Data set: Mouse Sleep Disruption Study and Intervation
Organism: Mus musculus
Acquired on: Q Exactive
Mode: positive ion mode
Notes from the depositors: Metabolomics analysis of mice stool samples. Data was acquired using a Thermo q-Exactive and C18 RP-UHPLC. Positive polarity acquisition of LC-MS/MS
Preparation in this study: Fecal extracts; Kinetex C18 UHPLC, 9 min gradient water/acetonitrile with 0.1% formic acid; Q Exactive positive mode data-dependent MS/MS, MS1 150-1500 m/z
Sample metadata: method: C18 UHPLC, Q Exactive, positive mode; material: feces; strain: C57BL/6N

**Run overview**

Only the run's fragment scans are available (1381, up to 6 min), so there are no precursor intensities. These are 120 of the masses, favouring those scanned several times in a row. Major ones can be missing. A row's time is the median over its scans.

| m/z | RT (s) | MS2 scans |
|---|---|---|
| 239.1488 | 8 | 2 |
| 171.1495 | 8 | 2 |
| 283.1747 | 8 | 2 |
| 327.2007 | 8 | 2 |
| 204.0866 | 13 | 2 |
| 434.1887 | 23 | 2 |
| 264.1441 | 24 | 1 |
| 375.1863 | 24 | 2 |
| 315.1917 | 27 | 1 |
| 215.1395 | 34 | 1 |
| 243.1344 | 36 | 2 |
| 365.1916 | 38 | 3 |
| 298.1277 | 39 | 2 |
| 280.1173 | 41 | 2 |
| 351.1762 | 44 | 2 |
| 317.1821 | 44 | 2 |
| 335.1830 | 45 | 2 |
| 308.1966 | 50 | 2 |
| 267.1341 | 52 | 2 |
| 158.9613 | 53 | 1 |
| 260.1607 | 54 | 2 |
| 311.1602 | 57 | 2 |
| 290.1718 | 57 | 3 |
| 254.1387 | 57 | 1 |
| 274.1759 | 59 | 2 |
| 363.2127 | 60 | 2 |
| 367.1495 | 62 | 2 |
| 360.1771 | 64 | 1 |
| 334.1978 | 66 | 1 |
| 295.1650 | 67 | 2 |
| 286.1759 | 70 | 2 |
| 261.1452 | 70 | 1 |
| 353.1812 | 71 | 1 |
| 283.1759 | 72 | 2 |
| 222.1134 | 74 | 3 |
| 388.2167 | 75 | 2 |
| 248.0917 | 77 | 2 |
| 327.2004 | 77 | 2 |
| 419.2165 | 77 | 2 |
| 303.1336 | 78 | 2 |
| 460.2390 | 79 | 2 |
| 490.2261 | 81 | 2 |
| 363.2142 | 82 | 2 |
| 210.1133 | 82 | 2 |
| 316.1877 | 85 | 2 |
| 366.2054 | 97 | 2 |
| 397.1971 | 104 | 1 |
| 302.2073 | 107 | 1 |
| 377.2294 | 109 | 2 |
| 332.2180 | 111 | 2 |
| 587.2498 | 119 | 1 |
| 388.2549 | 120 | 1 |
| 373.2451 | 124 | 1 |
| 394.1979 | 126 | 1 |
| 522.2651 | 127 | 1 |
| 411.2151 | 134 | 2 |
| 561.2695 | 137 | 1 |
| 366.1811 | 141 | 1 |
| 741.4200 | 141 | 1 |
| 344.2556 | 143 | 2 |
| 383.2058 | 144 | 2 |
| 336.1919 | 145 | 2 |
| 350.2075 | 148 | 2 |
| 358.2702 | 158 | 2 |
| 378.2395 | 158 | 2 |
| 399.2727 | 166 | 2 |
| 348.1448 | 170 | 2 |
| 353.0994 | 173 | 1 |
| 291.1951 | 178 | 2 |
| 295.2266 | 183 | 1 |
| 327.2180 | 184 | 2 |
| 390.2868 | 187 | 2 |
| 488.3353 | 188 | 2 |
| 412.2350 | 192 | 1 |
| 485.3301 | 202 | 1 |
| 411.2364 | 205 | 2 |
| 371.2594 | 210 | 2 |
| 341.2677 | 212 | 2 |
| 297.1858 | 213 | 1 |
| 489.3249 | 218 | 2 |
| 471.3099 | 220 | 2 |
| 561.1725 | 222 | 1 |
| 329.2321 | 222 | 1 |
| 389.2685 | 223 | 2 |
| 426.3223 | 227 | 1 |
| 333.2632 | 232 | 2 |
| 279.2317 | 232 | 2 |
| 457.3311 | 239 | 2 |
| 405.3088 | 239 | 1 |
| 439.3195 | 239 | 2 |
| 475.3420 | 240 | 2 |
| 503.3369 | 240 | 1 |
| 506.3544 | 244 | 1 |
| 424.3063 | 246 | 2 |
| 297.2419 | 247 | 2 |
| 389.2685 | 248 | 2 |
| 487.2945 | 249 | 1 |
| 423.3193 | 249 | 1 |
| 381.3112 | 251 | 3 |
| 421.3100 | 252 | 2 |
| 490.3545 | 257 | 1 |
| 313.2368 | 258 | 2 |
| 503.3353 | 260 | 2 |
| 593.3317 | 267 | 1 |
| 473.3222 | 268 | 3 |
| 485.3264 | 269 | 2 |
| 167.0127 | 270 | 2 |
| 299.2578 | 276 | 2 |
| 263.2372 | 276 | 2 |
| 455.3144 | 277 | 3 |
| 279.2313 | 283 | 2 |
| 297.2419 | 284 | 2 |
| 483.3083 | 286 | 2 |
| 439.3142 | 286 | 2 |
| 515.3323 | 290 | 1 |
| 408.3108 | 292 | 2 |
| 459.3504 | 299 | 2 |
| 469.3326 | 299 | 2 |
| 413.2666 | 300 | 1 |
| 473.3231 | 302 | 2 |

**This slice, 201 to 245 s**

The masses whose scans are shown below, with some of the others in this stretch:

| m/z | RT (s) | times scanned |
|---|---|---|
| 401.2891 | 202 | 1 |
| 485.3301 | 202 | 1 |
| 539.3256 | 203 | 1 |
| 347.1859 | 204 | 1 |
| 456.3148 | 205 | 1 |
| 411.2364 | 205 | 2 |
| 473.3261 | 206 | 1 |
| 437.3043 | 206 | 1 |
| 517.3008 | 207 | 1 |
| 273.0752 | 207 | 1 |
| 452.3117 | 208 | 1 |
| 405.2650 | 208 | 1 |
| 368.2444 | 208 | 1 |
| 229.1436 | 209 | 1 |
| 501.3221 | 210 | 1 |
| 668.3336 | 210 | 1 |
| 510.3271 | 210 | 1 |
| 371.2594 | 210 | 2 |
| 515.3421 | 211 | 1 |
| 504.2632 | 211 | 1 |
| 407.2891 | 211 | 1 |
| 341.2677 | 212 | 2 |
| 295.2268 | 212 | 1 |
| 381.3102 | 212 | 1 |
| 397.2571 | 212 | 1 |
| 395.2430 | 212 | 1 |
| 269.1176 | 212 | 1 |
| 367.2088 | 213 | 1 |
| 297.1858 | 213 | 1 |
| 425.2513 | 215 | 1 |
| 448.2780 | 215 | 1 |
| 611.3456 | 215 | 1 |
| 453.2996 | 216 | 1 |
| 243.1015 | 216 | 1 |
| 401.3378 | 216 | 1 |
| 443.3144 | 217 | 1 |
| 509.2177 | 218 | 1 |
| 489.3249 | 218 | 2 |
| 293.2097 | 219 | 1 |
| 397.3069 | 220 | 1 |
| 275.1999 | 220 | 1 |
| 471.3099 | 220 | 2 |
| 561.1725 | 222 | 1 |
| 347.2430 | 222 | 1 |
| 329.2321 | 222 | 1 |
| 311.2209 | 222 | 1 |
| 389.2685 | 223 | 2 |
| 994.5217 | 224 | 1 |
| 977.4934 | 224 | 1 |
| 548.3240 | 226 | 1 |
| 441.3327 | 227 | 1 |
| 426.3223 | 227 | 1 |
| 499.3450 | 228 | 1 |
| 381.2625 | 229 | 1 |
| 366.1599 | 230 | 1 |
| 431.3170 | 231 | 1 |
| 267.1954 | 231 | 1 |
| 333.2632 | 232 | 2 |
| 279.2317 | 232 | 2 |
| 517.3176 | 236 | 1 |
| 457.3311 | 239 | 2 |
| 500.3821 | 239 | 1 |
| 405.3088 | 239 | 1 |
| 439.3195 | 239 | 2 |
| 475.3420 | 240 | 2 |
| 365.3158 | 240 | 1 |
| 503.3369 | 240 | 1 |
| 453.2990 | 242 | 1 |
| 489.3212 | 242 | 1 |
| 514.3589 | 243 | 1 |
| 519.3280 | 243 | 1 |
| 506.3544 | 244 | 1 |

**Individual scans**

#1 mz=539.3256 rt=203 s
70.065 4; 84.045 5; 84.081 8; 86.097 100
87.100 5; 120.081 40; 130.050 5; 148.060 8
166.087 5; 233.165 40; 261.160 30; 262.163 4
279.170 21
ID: The ion is C30H43N4O5+. Likely class: Polypeptides.
Annotated peaks:
- 70.065: C4H8N+
- 84.045: C4H6NO+
- 84.081: C5H10N+
- 86.097: C5H12N+
- 130.050: C5H8NO3+
- 148.060: C5H10NO4+
- 166.087: C9H12NO2+
- 233.165: C14H21N2O+
- 261.160: C15H21N2O2+
- 279.170: C15H23N2O3+

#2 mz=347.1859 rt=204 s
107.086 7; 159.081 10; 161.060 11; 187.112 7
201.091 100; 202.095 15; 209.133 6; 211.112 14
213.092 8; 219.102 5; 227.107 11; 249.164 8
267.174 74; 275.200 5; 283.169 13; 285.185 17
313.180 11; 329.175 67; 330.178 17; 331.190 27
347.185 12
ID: The ion is C20H27O5+.
Annotated peaks:
- 107.086: C8H11+
- 159.081: C11H11O+
- 161.060: C10H9O2+
- 187.112: C13H15O+
- 201.091: C13H13O2+
- 209.133: C16H17+
- 211.112: C15H15O+
- 213.092: C14H13O2+
- 219.102: C13H15O3+
- 227.107: C15H15O2+
- 249.164: C19H21+
- 267.174: C19H23O+ (CH4O4 lost)
- 275.200: C18H27O2+ (C2O3 lost)
- 283.169: C19H23O2+ (CH2O2 + H2O lost)
- 285.185: C19H25O2+ (CH2O3 lost)
- 329.175: C20H25O4+ (H2O lost)
- 347.185: precursor

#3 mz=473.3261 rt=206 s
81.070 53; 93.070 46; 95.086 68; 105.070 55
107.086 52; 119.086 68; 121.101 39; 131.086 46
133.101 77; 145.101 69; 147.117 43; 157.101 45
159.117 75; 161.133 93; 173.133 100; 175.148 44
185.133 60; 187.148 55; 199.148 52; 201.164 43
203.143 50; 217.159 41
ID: The ion is C29H45O5+.
Annotated peaks:
- 81.070: C6H9+
- 93.070: C7H9+
- 95.086: C7H11+
- 105.070: C8H9+
- 107.086: C8H11+
- 119.086: C9H11+
- 121.101: C9H13+
- 131.086: C10H11+
- 133.101: C10H13+
- 145.101: C11H13+
- 147.117: C11H15+
- 157.101: C12H13+
- 159.117: C12H15+
- 161.133: C12H17+
- 173.133: C13H17+
- 175.148: C13H19+
- 185.133: C14H17+
- 187.148: C14H19+
- 199.148: C15H19+
- 201.164: C15H21+
- 203.143: C14H19O+
- 217.159: C15H21O+

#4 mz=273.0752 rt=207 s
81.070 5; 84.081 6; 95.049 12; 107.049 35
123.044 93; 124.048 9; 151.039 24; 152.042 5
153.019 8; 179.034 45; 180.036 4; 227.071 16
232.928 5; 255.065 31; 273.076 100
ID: Tentatively BIDD:ER0071, O=C1c2c(O)cc(O)cc2OCC1c1ccc(O)cc1 (C15H12O5, [M+H]+). Likely class: Isoflavonoids.
Annotated peaks:
- 95.049: C6H7O+
- 107.049: C7H7O+
- 123.044: C7H7O2+
- 151.039: C8H7O3+
- 153.019: C7H5O4+
- 179.034: C9H7O4+ (C6H6O lost)
- 227.071: C14H11O3+ (CH2O2 lost)
- 255.065: C15H11O4+ (H2O lost)
- 273.076: precursor
Candidates for C15H12O5 [M+H]+, with the chance of each:
- BIDD:ER0071, O=C1c2c(O)cc(O)cc2OCC1c1ccc(O)cc1, p=0.52
- 6-Hydroxydihydrodaidzein, O=C1c2cc(O)c(O)cc2OCC1c1ccc(O)cc1, p=0.18
- 8-Hydroxydihydrodaidzein, O=C1c2ccc(O)c(O)c2OCC1c1ccc(O)cc1, p=0.05
- 7,8-dihydroxy-3-(4-hydroxyphenyl)-3,4-dihydrochromen-2-one, O=C1Oc2c(ccc(O)c2O)CC1c1ccc(O)cc1, p=0.04
- something else, p=0.21

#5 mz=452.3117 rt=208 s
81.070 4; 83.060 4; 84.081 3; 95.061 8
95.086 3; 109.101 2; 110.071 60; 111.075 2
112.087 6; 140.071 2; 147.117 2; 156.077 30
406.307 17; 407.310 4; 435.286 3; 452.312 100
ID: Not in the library, but it fragments like FA 18:2 amide of histidine offset by +34.0055 = +H2O2. That gives C24H41N3O5 ([M+H]+). The scaffold is a hypothesis.
Annotated peaks:
- 81.070: C6H9+
- 83.060: C4H7N2+
- 95.061: C5H7N2+
- 95.086: C7H11+
- 110.071: C5H8N3+
- 112.087: C5H10N3+
- 156.077: C6H10N3O2+
- 406.307: C23H40N3O3+ (CH2O2 lost)
- 452.312: precursor

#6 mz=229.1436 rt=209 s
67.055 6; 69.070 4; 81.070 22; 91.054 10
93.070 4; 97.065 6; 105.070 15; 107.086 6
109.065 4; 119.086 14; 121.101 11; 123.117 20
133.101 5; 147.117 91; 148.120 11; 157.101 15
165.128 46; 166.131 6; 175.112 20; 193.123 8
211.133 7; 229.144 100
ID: Tentative: FA 12:2;O2 (C12H20O4, [M+H]+). The places of the oxygens and of any double bond are not determined.
Annotated peaks:
- 67.055: C5H7+
- 69.070: C5H9+
- 81.070: C6H9+
- 91.054: C7H7+
- 93.070: C7H9+
- 97.065: C6H9O+
- 105.070: C8H9+
- 107.086: C8H11+
- 109.065: C7H9O+
- 119.086: C9H11+
- 121.101: C9H13+
- 123.117: C9H15+
- 133.101: C10H13+
- 147.117: C11H15+
- 157.101: C12H13+
- 165.128: C11H17O+ (CH2O2 + H2O lost)
- 175.112: C12H15O+ (3 H2O lost)
- 193.123: C12H17O2+ (2 H2O lost)
- 229.144: precursor

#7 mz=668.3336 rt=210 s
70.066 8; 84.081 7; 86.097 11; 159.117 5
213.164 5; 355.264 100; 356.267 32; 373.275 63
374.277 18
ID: C30H54NO13S+; most likely C30H50O13S as [M+NH4]+. No structure assigned. Likely class: Steroids and steroid derivatives.
Annotated peaks:
- 159.117: C12H15+
- 213.164: C16H21+
- 355.264: C24H35O2+
- 373.275: C24H37O3+

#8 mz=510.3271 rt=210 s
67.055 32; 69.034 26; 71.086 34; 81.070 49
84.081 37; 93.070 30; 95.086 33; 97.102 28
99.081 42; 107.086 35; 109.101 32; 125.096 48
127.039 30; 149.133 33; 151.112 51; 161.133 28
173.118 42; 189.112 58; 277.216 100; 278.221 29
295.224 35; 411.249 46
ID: The ion is C24H48NO10+.
Annotated peaks:
- 67.055: C5H7+
- 69.034: C4H5O+
- 71.086: C5H11+
- 81.070: C6H9+
- 93.070: C7H9+
- 95.086: C7H11+
- 97.102: C7H13+
- 99.081: C6H11O+
- 107.086: C8H11+
- 109.101: C8H13+
- 125.096: C8H13O+
- 127.039: C6H7O3+
- 149.133: C11H17+
- 151.112: C10H15O+
- 161.133: C12H17+
- 173.118: C9H17O3+
- 189.112: C9H17O4+
- 277.216: C18H29O2+

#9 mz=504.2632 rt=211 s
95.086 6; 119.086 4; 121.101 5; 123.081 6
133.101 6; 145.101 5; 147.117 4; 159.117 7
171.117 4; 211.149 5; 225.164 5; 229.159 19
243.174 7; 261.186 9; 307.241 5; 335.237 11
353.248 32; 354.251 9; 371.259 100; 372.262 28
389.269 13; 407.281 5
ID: The ion is C24H42NO8S+.

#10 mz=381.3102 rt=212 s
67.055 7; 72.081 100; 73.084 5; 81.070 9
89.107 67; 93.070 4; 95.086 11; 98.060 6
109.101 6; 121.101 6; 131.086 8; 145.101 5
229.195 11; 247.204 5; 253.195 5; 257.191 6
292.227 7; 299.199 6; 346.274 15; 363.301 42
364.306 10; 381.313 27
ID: C22H41N2O3+; most likely C22H40N2O3 as [M+H]+. No structure assigned.
Annotated peaks:
- 67.055: C5H7+
- 72.081: C4H10N+
- 81.070: C6H9+
- 89.107: C4H13N2+
- 93.070: C7H9+
- 95.086: C7H11+
- 98.060: C5H8NO+
- 109.101: C8H13+
- 121.101: C9H13+
- 131.086: C10H11+
- 145.101: C11H13+
- 247.204: C17H27O+
- 253.195: C19H25+
- 292.227: C18H30NO2+ (C4H11NO lost)
- 346.274: C22H36NO2+ (H2O + NH3 lost)
- 363.301: C22H39N2O2+ (H2O lost)
- 381.313: precursor
Candidates for C22H40N2O3 [M+H]+, with the chance of each:
- CCCCCC(O)C=CC1CCC(=O)C1CCCCC(=O)NCCCCN (in silico), p=0.11
- something else, p=0.89

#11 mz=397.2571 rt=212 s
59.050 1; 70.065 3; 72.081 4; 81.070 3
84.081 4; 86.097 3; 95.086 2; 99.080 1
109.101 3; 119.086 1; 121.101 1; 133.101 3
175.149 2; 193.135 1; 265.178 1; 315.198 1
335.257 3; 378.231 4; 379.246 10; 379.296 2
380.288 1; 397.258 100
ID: Mass differences fit H2O to 379.246. Low-mass fragments fit 133.101 C10H13+, 121.101 C9H13+, 119.086 C9H11+, 109.101 C8H13+, 95.086 C7H11+, 86.097 C5H12N+, 84.081 C5H10N+, 81.070 C6H9+, 72.081 C4H10N+, 70.065 C4H8N+, 59.050 C3H7O+. No formula scored well. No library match.

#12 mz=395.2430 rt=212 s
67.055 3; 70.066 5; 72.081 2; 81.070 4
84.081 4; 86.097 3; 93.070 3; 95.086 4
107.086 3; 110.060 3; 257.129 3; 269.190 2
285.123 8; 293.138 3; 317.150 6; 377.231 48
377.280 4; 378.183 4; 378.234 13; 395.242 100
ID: Mass differences fit H2O to 377.231. Low-mass fragments fit 107.086 C8H11+, 95.086 C7H11+, 93.070 C7H9+, 86.097 C5H12N+, 84.081 C5H10N+, 81.070 C6H9+, 70.066 C4H8N+, 67.055 C5H7+. No formula scored well. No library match.

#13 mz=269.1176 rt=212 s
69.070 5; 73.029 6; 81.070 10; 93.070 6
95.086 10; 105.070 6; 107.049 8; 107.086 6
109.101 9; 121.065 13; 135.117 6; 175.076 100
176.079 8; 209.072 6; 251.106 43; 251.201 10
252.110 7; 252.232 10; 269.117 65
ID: The ion is C17H17O3+.
Annotated peaks:
- 69.070: C5H9+
- 73.029: C3H5O2+
- 81.070: C6H9+
- 93.070: C7H9+
- 95.086: C7H11+
- 105.070: C8H9+
- 107.049: C7H7O+
- 107.086: C8H11+
- 121.065: C8H9O+
- 175.076: C11H11O2+ (C6H6O lost)
- 251.106: C17H15O2+ (H2O lost)
- 269.117: precursor

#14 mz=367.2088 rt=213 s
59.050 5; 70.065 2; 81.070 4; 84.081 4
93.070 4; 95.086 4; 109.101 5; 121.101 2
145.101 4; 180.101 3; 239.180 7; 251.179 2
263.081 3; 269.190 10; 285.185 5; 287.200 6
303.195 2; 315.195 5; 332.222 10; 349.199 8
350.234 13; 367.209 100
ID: Mass differences fit H2O to 349.199. Low-mass fragments fit 145.101 C11H13+, 121.101 C9H13+, 109.101 C8H13+, 95.086 C7H11+, 93.070 C7H9+, 84.081 C5H10N+, 81.070 C6H9+, 70.065 C4H8N+, 59.050 C3H7O+. No formula scored well. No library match.

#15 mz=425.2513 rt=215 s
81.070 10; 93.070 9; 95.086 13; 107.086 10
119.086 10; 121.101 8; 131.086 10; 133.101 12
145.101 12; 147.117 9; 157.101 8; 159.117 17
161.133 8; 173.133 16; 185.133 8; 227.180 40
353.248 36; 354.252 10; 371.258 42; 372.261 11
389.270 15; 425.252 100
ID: Tentative composition C21H38NaO7+. This ion alone may not settle the call.
Annotated peaks:
- 81.070: C6H9+
- 93.070: C7H9+
- 95.086: C7H11+
- 107.086: C8H11+
- 119.086: C9H11+
- 121.101: C9H13+
- 131.086: C10H11+
- 133.101: C10H13+
- 145.101: C11H13+
- 147.117: C11H15+
- 157.101: C12H13+
- 159.117: C12H15+
- 161.133: C12H17+
- 173.133: C13H17+
- 185.133: C14H17+
- 227.180: C17H23+
- 425.252: precursor

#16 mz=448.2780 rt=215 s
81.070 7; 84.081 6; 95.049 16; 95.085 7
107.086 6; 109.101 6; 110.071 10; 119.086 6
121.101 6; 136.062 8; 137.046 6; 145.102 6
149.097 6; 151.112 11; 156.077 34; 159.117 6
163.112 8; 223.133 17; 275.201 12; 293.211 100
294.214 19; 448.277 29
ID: Low-mass fragments fit 159.117 C12H15+, 151.112 C10H15O+, 145.102 C11H13+, 121.101 C9H13+, 119.086 C9H11+, 109.101 C8H13+, 107.086 C8H11+, 95.085 C7H11+, 84.081 C5H10N+, 81.070 C6H9+. No formula scored well. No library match.

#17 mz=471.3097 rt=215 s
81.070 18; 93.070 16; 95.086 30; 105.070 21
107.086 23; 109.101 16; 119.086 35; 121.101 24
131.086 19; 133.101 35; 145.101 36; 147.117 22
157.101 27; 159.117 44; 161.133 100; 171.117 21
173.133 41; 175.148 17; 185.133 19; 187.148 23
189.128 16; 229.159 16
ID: C29H43O5+; most likely C29H42O5 as [M+H]+. No structure assigned.
Annotated peaks:
- 81.070: C6H9+
- 93.070: C7H9+
- 95.086: C7H11+
- 105.070: C8H9+
- 107.086: C8H11+
- 109.101: C8H13+
- 119.086: C9H11+
- 121.101: C9H13+
- 131.086: C10H11+
- 133.101: C10H13+
- 145.101: C11H13+
- 147.117: C11H15+
- 157.101: C12H13+
- 159.117: C12H15+
- 161.133: C12H17+
- 171.117: C13H15+
- 173.133: C13H17+
- 175.148: C13H19+
- 185.133: C14H17+
- 187.148: C14H19+
- 189.128: C13H17O+
- 229.159: C16H21O+

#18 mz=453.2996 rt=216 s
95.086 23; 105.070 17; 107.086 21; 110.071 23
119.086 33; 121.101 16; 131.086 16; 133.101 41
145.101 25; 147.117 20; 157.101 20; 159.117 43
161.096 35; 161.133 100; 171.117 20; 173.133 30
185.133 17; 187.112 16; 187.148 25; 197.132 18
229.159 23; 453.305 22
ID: Appears at about the same time as scan 17, and together they fit one molecule, C29H42O5, as [M+H]+ there and [M+H-H2O]+ here. That would make the ion C29H41O4+.
Annotated peaks:
- 95.086: C7H11+
- 105.070: C8H9+
- 107.086: C8H11+
- 119.086: C9H11+
- 121.101: C9H13+
- 131.086: C10H11+
- 133.101: C10H13+
- 145.101: C11H13+
- 147.117: C11H15+
- 157.101: C12H13+
- 159.117: C12H15+
- 161.096: C11H13O+
- 161.133: C12H17+
- 171.117: C13H15+
- 173.133: C13H17+
- 185.133: C14H17+
- 187.112: C13H15O+
- 187.148: C14H19+
- 197.132: C15H17+
- 229.159: C16H21O+
- 453.305: precursor

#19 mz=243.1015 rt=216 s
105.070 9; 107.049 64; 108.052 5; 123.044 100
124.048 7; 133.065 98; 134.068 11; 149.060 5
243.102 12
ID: Neutral formula C15H14O3 ([M+H]+); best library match Equol, SMILES Oc1ccc(C2COc3cc(O)ccc3C2)cc1. (Phenylpropanoids and polyketides / Isoflavonoids).
Annotated peaks:
- 105.070: C8H9+
- 107.049: C7H7O+ hydroxybenzyl
- 123.044: C7H7O2+
- 133.065: C9H9O+
- 149.060: C9H9O2+ (piece *C1COc2cc(O)ccc2C1)
- 243.102: precursor

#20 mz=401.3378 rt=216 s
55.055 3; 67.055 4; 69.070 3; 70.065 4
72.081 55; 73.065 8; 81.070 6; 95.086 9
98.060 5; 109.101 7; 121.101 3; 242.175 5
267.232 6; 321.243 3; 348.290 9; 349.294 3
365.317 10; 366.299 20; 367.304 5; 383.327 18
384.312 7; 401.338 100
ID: C22H45N2O4+; most likely C22H44N2O4 as [M+H]+. No structure assigned.
Annotated peaks:
- 55.055: C4H7+
- 67.055: C5H7+
- 69.070: C5H9+
- 70.065: C4H8N+
- 72.081: C4H10N+
- 73.065: C4H9O+
- 81.070: C6H9+
- 95.086: C7H11+
- 98.060: C5H8NO+
- 109.101: C8H13+
- 121.101: C9H13+
- 242.175: C13H24NO3+
- 267.232: C17H31O2+
- 348.290: C22H38NO2+ (2 H2O + NH3 lost)
- 365.317: C22H41N2O2+ (2 H2O lost)
- 366.299: C22H40NO3+ (H2O + NH3 lost)
- 383.327: C22H43N2O3+ (H2O lost)
- 384.312: C22H42NO4+ (NH3 lost)
- 401.338: precursor

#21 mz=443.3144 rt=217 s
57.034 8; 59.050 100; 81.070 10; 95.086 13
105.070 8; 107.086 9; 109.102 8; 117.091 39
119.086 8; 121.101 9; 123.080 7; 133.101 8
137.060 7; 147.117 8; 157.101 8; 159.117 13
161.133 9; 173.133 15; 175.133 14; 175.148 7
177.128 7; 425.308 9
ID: The ion is C28H43O4+.
Annotated peaks:
- 57.034: C3H5O+
- 59.050: C3H7O+
- 81.070: C6H9+
- 95.086: C7H11+
- 105.070: C8H9+
- 107.086: C8H11+
- 109.102: C8H13+
- 117.091: C6H13O2+
- 119.086: C9H11+
- 121.101: C9H13+
- 123.080: C8H11O+
- 133.101: C10H13+
- 137.060: C8H9O2+
- 147.117: C11H15+
- 157.101: C12H13+
- 159.117: C12H15+
- 161.133: C12H17+
- 173.133: C13H17+
- 175.133: C9H19O3+
- 175.148: C13H19+
- 177.128: C12H17O+
- 425.308: C28H41O3+ (H2O lost)

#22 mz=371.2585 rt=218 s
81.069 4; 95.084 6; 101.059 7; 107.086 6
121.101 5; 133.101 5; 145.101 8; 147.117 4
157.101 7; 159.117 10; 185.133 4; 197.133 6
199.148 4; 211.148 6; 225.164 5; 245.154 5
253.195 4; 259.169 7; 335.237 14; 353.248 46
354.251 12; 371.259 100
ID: The ion is C24H35O3+. Likely class: Steroids and steroid derivatives. May be an in-source fragment.
Annotated peaks:
- 81.069: C6H9+
- 107.086: C8H11+
- 121.101: C9H13+
- 133.101: C10H13+
- 145.101: C11H13+
- 147.117: C11H15+
- 157.101: C12H13+
- 159.117: C12H15+
- 185.133: C14H17+
- 197.133: C15H17+
- 199.148: C15H19+
- 211.148: C16H19+
- 225.164: C17H21+
- 245.154: C16H21O2+
- 253.195: C19H25+
- 259.169: C17H23O2+
- 335.237: C24H31O+ (2 H2O lost)
- 353.248: C24H33O2+ (H2O lost)
- 371.259: precursor

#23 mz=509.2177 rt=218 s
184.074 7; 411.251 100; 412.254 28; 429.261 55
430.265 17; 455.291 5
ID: C24H38NaO8S+; most likely C24H38O8S as [M+Na]+. No structure assigned. Likely class: Steroids and steroid derivatives.
Annotated peaks:
- 411.251: C24H36NaO4+ (H2O4S lost)
- 429.261: C24H38NaO5+ (SO3 lost)
Candidates for C24H38O8S [M+Na]+, with the chance of each:
- CC(CCC(=O)O)C1CCC2C3C(O)CC4CC(OS(=O)(=O)O)CCC4(C)C3CC(=O)C12C (in silico), p=0.13
- CC(CCC(=O)O)C1CCC2C3C(OS(=O)(=O)O)CC4CC(=O)CCC4(C)C3CC(O)C12C, p=0.13
- CC(CCC(=O)O)C1CCC2C3C(=O)CC4CC(O)CCC4(C)C3CC(OS(=O)(=O)O)C12C (in silico), p=0.03
- something else, p=0.71

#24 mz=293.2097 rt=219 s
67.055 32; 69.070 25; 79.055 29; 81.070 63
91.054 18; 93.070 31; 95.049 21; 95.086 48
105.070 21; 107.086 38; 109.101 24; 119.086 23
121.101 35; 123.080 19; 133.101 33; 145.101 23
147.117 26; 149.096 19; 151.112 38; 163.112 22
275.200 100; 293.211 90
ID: The ion is C18H29O3+. Likely class: Fatty Acyls.
Annotated peaks:
- 67.055: C5H7+
- 69.070: C5H9+
- 79.055: C6H7+
- 81.070: C6H9+
- 91.054: C7H7+
- 93.070: C7H9+
- 95.049: C6H7O+
- 95.086: C7H11+
- 105.070: C8H9+
- 107.086: C8H11+
- 109.101: C8H13+
- 119.086: C9H11+
- 121.101: C9H13+
- 123.080: C8H11O+
- 133.101: C10H13+
- 145.101: C11H13+
- 147.117: C11H15+
- 149.096: C10H13O+
- 151.112: C10H15O+
- 163.112: C11H15O+
- 275.200: C18H27O2+ (H2O lost)
- 293.211: precursor

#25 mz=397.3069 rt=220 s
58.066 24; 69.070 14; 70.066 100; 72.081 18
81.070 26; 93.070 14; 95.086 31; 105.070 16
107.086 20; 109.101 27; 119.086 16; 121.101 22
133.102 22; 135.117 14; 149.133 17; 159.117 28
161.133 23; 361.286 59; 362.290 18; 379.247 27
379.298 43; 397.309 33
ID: Tentative composition C22H41N2O4+.
Annotated peaks:
- 58.066: C3H8N+
- 69.070: C5H9+
- 70.066: C4H8N+
- 72.081: C4H10N+
- 81.070: C6H9+
- 93.070: C7H9+
- 95.086: C7H11+
- 105.070: C8H9+
- 107.086: C8H11+
- 109.101: C8H13+
- 119.086: C9H11+
- 121.101: C9H13+
- 133.102: C10H13+
- 135.117: C10H15+
- 149.133: C11H17+
- 159.117: C12H15+
- 161.133: C12H17+
- 361.286: C22H37N2O2+ (2 H2O lost)
- 379.298: C22H39N2O3+ (H2O lost)
- 397.309: precursor

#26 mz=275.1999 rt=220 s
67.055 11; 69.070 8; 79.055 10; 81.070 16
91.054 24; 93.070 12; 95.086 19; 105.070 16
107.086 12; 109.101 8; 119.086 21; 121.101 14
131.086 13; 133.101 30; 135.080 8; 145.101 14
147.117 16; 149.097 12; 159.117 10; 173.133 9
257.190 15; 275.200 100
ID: The ion is C18H27O2+. Likely class: Fatty Acyls.
Annotated peaks:
- 67.055: C5H7+
- 69.070: C5H9+
- 79.055: C6H7+
- 81.070: C6H9+
- 91.054: C7H7+
- 93.070: C7H9+
- 95.086: C7H11+
- 105.070: C8H9+
- 107.086: C8H11+
- 109.101: C8H13+
- 119.086: C9H11+
- 121.101: C9H13+
- 131.086: C10H11+
- 133.101: C10H13+
- 135.080: C9H11O+
- 145.101: C11H13+
- 147.117: C11H15+
- 149.097: C10H13O+
- 159.117: C12H15+
- 173.133: C13H17+
- 257.190: C18H25O+ (H2O lost)
- 275.200: precursor

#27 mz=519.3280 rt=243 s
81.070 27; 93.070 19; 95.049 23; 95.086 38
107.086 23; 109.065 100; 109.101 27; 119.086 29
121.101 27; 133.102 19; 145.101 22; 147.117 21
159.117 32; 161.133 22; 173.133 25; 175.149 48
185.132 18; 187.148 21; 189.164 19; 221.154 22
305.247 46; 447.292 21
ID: Tentative composition C30H47O7+. This ion alone may not settle the call.
Annotated peaks:
- 81.070: C6H9+
- 93.070: C7H9+
- 95.049: C6H7O+
- 95.086: C7H11+
- 107.086: C8H11+
- 109.065: C7H9O+
- 109.101: C8H13+
- 119.086: C9H11+
- 121.101: C9H13+
- 133.102: C10H13+
- 145.101: C11H13+
- 147.117: C11H15+
- 159.117: C12H15+
- 161.133: C12H17+
- 173.133: C13H17+
- 175.149: C13H19+
- 185.132: C14H17+
- 187.148: C14H19+
- 189.164: C14H21+
- 221.154: C14H21O2+
- 305.247: C20H33O2+
- 447.292: C30H39O3+

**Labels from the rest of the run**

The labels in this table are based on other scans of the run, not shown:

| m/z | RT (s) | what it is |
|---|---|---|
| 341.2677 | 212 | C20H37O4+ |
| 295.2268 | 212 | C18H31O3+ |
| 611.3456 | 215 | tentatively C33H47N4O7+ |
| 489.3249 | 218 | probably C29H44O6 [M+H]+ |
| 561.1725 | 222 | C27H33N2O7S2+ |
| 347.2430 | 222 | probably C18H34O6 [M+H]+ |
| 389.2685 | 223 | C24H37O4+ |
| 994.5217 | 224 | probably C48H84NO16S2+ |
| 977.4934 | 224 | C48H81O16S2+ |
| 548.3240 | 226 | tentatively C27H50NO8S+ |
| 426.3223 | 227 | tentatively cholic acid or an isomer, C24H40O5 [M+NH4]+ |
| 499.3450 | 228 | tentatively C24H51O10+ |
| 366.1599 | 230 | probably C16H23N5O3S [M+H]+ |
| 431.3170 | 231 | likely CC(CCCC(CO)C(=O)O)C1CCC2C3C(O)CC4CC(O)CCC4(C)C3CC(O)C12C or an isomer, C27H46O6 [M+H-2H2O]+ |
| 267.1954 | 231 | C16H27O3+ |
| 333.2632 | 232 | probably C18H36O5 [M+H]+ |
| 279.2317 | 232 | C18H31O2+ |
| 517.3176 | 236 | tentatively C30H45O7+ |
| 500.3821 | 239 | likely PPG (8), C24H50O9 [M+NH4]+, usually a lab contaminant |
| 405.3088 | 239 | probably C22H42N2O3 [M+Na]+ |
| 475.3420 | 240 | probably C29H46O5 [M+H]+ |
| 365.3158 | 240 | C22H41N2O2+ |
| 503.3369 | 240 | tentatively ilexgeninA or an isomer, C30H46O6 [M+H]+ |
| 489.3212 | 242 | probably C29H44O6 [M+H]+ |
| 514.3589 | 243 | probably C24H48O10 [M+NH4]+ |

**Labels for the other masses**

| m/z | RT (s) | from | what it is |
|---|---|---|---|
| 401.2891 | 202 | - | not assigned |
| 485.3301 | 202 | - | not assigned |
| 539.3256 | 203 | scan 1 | C30H43N4O5+ |
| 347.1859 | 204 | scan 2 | C20H27O5+ |
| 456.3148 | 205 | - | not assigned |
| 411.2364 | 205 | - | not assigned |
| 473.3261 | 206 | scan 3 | C29H45O5+ |
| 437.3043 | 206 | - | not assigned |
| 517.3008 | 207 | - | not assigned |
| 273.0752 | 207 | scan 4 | tentatively BIDD:ER0071, C15H12O5 [M+H]+ |
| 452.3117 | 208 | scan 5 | probably C24H41N3O5 [M+H]+ |
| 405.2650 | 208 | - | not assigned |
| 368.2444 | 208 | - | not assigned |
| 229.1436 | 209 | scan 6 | tentatively FA 12:2;O2 or an isomer, C12H20O4 [M+H]+ |
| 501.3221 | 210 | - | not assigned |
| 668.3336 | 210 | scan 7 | probably C30H50O13S [M+NH4]+ |
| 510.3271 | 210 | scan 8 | C24H48NO10+ |
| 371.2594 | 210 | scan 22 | C24H35O3+ |
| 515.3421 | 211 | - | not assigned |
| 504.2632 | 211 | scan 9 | probably C24H42NO8S+ |
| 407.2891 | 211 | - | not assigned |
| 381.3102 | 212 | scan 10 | probably C22H40N2O3 [M+H]+ |
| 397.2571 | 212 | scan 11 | not assigned |
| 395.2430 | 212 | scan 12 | not assigned |
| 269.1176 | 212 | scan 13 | C17H17O3+ |
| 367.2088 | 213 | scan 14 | not assigned |
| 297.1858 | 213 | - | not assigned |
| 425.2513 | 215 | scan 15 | tentatively C21H38NaO7+ |
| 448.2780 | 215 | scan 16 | not assigned |
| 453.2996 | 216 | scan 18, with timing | probably [M+H-H2O]+ of the molecule that gives 471.3099 (C29H42O5) |
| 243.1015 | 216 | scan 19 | putatively Equol, C15H14O3 [M+H]+ |
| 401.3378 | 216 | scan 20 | probably C22H44N2O4 [M+H]+ |
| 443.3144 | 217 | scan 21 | C28H43O4+ |
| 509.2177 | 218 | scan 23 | probably C24H38O8S [M+Na]+ |
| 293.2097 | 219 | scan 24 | C18H29O3+ |
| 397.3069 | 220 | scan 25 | tentatively C22H41N2O4+ |
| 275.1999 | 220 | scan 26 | C18H27O2+ |
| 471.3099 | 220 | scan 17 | probably C29H42O5 [M+H]+ |
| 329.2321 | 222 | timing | probably [M+H-H2O]+ of the molecule that gives 347.2430 (C18H34O6) |
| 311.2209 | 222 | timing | probably [M+H-2H2O]+ of the molecule that gives 347.2430 (C18H34O6) |
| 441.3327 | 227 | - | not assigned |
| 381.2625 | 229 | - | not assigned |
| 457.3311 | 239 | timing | probably [M+H-H2O]+ of the molecule that gives 475.3420 (C29H46O5) |
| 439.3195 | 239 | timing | probably [M+H-2H2O]+ of the molecule that gives 475.3420 (C29H46O5) |
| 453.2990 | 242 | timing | probably [M+H-2H2O]+ of the molecule that gives 489.3212 (C29H44O6) |
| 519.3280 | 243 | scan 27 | tentatively C30H47O7+ |
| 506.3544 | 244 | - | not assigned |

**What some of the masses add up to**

- At 220 s, 2 masses probably come from one molecule, C29H42O5: 471.3099 [M+H]+ and 453.2996 [M+H-H2O]+.
- At 222 s, 3 masses probably come from one molecule, C18H34O6: 347.2430 [M+H]+, 329.2321 [M+H-H2O]+ and 311.2209 [M+H-2H2O]+.
- At 240 s, 3 masses probably come from one molecule, C29H46O5: 475.3420 [M+H]+, 457.3311 [M+H-H2O]+ and 439.3195 [M+H-2H2O]+.
- At 242 s, 2 masses probably come from one molecule, C29H44O6: 489.3212 [M+H]+ and 453.2990 [M+H-2H2O]+.